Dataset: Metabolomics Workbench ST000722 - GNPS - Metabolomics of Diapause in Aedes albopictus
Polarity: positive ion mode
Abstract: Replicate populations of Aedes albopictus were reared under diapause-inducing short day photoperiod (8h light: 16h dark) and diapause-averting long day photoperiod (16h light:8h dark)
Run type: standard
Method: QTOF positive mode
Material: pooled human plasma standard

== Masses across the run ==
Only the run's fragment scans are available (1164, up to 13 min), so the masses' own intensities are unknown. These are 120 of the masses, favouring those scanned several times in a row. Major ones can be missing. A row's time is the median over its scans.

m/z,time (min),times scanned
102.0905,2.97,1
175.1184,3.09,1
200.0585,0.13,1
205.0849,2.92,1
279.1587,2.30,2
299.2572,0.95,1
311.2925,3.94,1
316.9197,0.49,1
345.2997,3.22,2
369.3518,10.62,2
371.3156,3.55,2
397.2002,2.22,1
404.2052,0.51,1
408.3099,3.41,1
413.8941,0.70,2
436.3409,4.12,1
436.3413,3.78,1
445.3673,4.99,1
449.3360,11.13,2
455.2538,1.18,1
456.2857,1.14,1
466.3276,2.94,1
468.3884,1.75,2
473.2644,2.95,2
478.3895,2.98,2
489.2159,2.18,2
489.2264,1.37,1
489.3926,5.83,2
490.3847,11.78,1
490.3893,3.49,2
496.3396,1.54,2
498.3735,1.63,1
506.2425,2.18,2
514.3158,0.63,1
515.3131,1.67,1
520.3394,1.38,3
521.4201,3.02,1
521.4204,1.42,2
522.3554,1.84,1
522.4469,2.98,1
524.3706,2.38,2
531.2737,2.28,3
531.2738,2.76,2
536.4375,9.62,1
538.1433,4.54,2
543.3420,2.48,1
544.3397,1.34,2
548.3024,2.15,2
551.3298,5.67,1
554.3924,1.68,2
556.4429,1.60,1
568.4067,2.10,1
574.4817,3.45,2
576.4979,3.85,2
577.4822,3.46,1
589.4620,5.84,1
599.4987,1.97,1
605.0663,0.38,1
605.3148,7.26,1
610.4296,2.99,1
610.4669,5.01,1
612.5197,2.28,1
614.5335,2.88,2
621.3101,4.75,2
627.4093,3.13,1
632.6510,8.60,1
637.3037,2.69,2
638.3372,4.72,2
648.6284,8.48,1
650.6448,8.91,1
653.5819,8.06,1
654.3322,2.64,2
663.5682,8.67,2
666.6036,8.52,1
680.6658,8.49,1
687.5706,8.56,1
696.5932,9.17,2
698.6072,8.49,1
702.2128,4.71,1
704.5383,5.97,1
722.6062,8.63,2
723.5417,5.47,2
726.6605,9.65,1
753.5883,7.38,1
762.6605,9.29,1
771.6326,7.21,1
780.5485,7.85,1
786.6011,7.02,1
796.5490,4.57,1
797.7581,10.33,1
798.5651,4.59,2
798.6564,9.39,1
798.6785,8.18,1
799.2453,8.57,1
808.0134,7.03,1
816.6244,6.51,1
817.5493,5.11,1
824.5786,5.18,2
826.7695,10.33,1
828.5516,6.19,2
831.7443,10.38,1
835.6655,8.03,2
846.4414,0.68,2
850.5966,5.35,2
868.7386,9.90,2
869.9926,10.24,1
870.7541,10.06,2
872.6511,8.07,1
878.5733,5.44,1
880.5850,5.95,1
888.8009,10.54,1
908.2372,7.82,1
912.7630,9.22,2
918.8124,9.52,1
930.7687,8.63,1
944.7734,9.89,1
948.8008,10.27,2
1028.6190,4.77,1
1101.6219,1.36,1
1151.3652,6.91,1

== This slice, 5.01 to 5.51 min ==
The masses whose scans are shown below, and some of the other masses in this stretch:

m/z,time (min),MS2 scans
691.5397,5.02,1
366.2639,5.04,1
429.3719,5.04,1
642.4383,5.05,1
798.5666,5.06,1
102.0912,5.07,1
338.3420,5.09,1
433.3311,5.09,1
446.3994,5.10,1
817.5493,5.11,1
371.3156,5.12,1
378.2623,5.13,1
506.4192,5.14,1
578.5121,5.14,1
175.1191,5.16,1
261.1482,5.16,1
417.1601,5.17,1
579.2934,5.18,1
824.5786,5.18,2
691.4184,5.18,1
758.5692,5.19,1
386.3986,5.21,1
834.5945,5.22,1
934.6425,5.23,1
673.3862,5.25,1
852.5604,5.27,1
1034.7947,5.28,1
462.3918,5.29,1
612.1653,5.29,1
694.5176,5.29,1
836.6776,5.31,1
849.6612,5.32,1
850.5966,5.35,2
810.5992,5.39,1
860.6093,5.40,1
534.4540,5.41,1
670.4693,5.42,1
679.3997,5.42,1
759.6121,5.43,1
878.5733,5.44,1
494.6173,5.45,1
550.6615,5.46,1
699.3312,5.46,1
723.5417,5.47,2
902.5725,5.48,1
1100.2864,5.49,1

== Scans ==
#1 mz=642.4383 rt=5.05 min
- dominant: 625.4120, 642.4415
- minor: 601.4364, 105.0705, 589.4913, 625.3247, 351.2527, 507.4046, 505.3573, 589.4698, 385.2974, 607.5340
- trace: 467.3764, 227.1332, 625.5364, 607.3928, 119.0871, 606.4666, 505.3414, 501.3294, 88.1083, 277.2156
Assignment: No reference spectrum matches. No formula scored well. Precursor loses NH3 to 625.4120. Small ions: 105.0705 C8H9+.

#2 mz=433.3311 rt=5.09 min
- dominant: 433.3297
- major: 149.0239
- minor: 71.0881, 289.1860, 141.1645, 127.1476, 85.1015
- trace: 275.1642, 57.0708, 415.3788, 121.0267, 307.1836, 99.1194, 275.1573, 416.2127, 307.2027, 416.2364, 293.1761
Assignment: Best ion formula, uncertain: C27H45O4+. The call may need more than this one scan. Estimated probability 0.75.
Annotated peaks: 433.3297: C27H45O4+ precursor; 275.1642: C17H23O3+; 149.0239: C8H5O3+; 141.1645: C10H21+; 127.1476: C9H19+; 85.1015: C6H13+

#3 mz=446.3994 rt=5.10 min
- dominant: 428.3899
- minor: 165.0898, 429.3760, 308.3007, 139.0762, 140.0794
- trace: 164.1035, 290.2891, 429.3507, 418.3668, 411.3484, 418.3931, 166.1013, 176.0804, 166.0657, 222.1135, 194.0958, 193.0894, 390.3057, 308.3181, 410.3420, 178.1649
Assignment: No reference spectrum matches. Tentative formulas, best first: C29H52NO2+, score 0.94. Top candidate: [M+H]+ of C29H51NO2. Assuming C29H52NO2+: fragment formulas: 428.3899 C29H50NO+, 418.3668 C27H48NO2+, 165.0898 C10H13O2+. Precursor loses H2O to 428.3899.

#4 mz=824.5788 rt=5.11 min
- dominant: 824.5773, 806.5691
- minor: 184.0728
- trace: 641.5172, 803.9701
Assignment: A weak lead: PC 36:2;O, C44H84NO9P, [M+Na]+. This ion alone may not settle the call. Estimated probability 0.56.
Annotated peaks: 824.5773: C44H84NNaO9P+ precursor; 806.5691: C44H82NNaO8P+

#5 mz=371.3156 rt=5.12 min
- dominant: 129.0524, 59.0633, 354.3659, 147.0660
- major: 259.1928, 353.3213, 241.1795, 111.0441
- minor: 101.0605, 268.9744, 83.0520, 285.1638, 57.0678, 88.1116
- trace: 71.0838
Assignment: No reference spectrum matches. No formula scored well. Small ions: 111.0441 C6H7O2+, 101.0605 C5H9O2+, 88.1116 C5H14N+.

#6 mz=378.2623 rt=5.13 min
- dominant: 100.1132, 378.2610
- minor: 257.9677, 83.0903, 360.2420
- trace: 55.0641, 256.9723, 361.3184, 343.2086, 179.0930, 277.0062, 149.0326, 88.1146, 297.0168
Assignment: Best ion formula, uncertain: C22H36NO4+. A better scan would help confirm this.

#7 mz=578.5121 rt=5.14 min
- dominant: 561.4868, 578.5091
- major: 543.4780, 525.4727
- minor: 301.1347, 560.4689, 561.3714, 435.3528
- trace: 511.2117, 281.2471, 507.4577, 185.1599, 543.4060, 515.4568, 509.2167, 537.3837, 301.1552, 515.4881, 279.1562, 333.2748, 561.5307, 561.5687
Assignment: Best ion formula, uncertain: C36H68NO4+. Estimated probability 0.87. Class: Fatty Acyls.
Annotated peaks: 578.5091: C36H68NO4+ precursor; 561.4868: C36H65O4+; 543.4780: C36H63O3+; 281.2471: C18H33O2+

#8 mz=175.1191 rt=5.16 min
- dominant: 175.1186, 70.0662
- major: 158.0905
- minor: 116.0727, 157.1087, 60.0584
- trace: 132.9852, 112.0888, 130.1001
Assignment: Composition C6H15N4O2+; not identified further. A better scan would help confirm this.

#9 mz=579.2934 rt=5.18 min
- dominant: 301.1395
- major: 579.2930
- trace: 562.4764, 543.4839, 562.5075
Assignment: Best ion formula, uncertain: C32H44NaO8+. Estimated probability 0.84.
Annotated peaks: 579.2930: C32H44NaO8+ precursor; 301.1395: C16H22NaO4+

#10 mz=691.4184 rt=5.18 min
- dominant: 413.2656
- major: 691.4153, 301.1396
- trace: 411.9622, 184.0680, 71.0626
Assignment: Best ion formula, uncertain: C40H60NaO8+. Estimated probability 0.65.
Annotated peaks: 691.4153: C40H60NaO8+ precursor; 301.1396: C16H22NaO4+

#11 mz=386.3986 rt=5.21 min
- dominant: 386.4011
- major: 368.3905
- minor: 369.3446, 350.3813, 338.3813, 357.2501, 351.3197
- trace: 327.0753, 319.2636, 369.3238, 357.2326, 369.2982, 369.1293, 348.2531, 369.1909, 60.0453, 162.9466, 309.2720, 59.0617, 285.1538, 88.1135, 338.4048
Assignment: Best ion formula, uncertain: C24H52NO2+. A better scan would help confirm this.

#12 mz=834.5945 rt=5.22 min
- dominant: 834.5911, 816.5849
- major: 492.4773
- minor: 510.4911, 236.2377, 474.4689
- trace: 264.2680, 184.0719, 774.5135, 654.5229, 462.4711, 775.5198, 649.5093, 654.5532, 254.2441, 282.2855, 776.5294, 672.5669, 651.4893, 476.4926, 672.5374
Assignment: Composition C44H84NO13+; not identified further. Estimated probability 0.99. Class: Sphingolipids.
Annotated peaks: 834.5911: C44H84NO13+ precursor; 816.5849: C44H82NO12+; 492.4773: C32H62NO2+; 474.4689: C32H60NO+; 264.2680: C18H34N+; 236.2377: C16H30N+

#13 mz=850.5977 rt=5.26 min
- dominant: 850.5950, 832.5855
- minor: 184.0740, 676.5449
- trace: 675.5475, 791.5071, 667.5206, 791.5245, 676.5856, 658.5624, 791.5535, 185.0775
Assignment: Probably PC 40:6;O, C48H84NO9P, as [M+H]+. A better scan would help confirm this. Estimated probability 0.75.
Annotated peaks: 850.5950: C48H85NO9P+ precursor; 832.5855: C48H83NO8P+; 676.5449: C41H75NO4P+; 675.5475: C42H76O4P+; 184.0740: C5H15NO4P+

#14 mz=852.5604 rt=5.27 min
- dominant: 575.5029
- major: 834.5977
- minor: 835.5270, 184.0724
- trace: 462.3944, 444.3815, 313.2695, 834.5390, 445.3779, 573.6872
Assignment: [M+NH4]+ of PI 34:2, C43H79O13P (rule-based lipid annotation).
Annotated peaks: 835.5270: C43H80O13P+; 575.5029: C37H67O4+

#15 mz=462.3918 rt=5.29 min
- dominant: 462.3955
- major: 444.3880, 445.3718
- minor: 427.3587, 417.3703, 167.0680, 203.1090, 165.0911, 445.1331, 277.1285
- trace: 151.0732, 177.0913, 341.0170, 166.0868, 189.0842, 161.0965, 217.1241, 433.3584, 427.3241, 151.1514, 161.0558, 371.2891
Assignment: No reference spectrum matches. No formula scored well. Precursor loses CH3NO to 417.3703. Small ions: 166.0868 C9H12NO2+.

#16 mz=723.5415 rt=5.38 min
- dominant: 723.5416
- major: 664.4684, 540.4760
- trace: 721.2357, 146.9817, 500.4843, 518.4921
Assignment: A weak lead: SM 34:2;O2, C39H77N2O6P, [M+Na]+. Estimated probability 0.55.
Annotated peaks: 723.5416: C39H77N2NaO6P+ precursor; 664.4684: C36H68NNaO6P+

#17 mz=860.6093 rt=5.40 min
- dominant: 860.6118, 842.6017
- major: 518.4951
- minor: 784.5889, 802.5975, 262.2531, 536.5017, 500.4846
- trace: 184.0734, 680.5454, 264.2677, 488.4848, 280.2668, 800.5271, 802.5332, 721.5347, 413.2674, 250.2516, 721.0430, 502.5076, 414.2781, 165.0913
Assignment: A weak lead: Hex2Cer 34:2;O2, C46H85NO13, [M+H]+. Estimated probability 0.80.
Annotated peaks: 860.6118: C46H86NO13+ precursor; 842.6017: C46H84NO12+; 802.5975: C44H84NO11+; 680.5454: C40H74NO7+; 536.5017: C34H66NO3+; 518.4951: C34H64NO2+; 500.4846: C34H62NO+; 262.2531: C18H32N+

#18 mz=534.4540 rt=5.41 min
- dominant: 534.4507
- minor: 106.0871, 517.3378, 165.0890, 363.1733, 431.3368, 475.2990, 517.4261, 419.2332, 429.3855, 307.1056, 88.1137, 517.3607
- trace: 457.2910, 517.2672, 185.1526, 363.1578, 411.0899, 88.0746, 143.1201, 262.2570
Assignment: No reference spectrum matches. No formula scored well. Precursor loses NH3 to 517.4261. Small ions: 88.0746 C4H10NO+.

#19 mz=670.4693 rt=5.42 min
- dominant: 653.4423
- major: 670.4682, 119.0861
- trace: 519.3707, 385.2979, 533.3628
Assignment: Likely formula C40H60O7 ([M+NH4]+, ion C40H64NO7+). Estimated probability 0.79.
Annotated peaks: 670.4682: C40H64NO7+ precursor; 653.4423: C40H61O7+; 119.0861: C9H11+

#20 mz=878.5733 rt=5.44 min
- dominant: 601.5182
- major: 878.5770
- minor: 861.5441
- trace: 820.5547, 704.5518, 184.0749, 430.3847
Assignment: Level 3: PI 36:3 | C45H81O13P | [M+NH4]+.
Annotated peaks: 878.5770: C45H85NO13P+ precursor; 861.5441: C45H82O13P+; 601.5182: C39H69O4+

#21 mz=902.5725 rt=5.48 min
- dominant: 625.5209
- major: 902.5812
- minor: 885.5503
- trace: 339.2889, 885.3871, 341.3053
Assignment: Composition C47H85NO13P+; not identified further. Estimated probability 1.00. Class: Glycerophospholipids.
Annotated peaks: 902.5812: C47H85NO13P+ precursor; 885.5503: C47H82O13P+

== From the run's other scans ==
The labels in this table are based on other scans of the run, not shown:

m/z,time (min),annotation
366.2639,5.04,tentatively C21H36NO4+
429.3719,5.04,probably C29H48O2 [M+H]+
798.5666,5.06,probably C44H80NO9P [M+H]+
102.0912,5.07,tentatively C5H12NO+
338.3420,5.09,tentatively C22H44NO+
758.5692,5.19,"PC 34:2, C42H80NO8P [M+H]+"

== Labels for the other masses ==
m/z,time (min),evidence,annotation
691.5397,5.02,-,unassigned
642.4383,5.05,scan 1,unassigned
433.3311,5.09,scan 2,tentatively C27H45O4+
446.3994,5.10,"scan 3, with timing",probably [M+NH4]+ of the molecule that gives 429.3719 (C29H48O2)
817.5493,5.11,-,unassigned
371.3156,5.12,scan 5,unassigned
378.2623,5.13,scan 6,tentatively C22H36NO4+
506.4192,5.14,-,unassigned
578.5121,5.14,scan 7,tentatively C36H68NO4+
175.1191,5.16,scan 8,probably C6H15N4O2+
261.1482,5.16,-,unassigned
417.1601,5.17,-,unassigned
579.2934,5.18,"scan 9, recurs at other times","tentatively C32H44NaO8+ (perhaps background, or a peak's tail)"
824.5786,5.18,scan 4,"tentatively PC 36:2;O, C44H84NO9P [M+Na]+"
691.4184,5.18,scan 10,tentatively C40H60NaO8+
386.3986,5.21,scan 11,tentatively C24H52NO2+
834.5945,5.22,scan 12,C44H84NO13+
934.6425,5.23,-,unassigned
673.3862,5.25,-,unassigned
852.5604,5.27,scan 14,"PI 34:2, C43H79O13P [M+NH4]+"
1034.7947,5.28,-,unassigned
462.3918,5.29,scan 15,unassigned
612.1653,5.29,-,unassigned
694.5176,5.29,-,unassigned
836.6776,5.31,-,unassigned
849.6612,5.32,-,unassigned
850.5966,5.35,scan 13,"likely PC 40:6;O, C48H84NO9P [M+H]+"
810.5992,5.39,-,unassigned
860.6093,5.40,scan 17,"tentatively Hex2Cer 34:2;O2, C46H85NO13 [M+H]+"
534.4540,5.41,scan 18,unassigned
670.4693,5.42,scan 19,probably C40H60O7 [M+NH4]+
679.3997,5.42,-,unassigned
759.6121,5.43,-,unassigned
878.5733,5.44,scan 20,"PI 36:3, C45H81O13P [M+NH4]+"
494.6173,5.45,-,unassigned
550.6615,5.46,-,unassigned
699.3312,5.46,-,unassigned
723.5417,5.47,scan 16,"tentatively SM 34:2;O2, C39H77N2O6P [M+Na]+"
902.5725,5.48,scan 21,C47H85NO13P+
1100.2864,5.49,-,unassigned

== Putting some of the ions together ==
- At 5.04 min, 2 masses probably come from one molecule, C29H48O2: 429.3719 [M+H]+ and 446.3994 [M+NH4]+.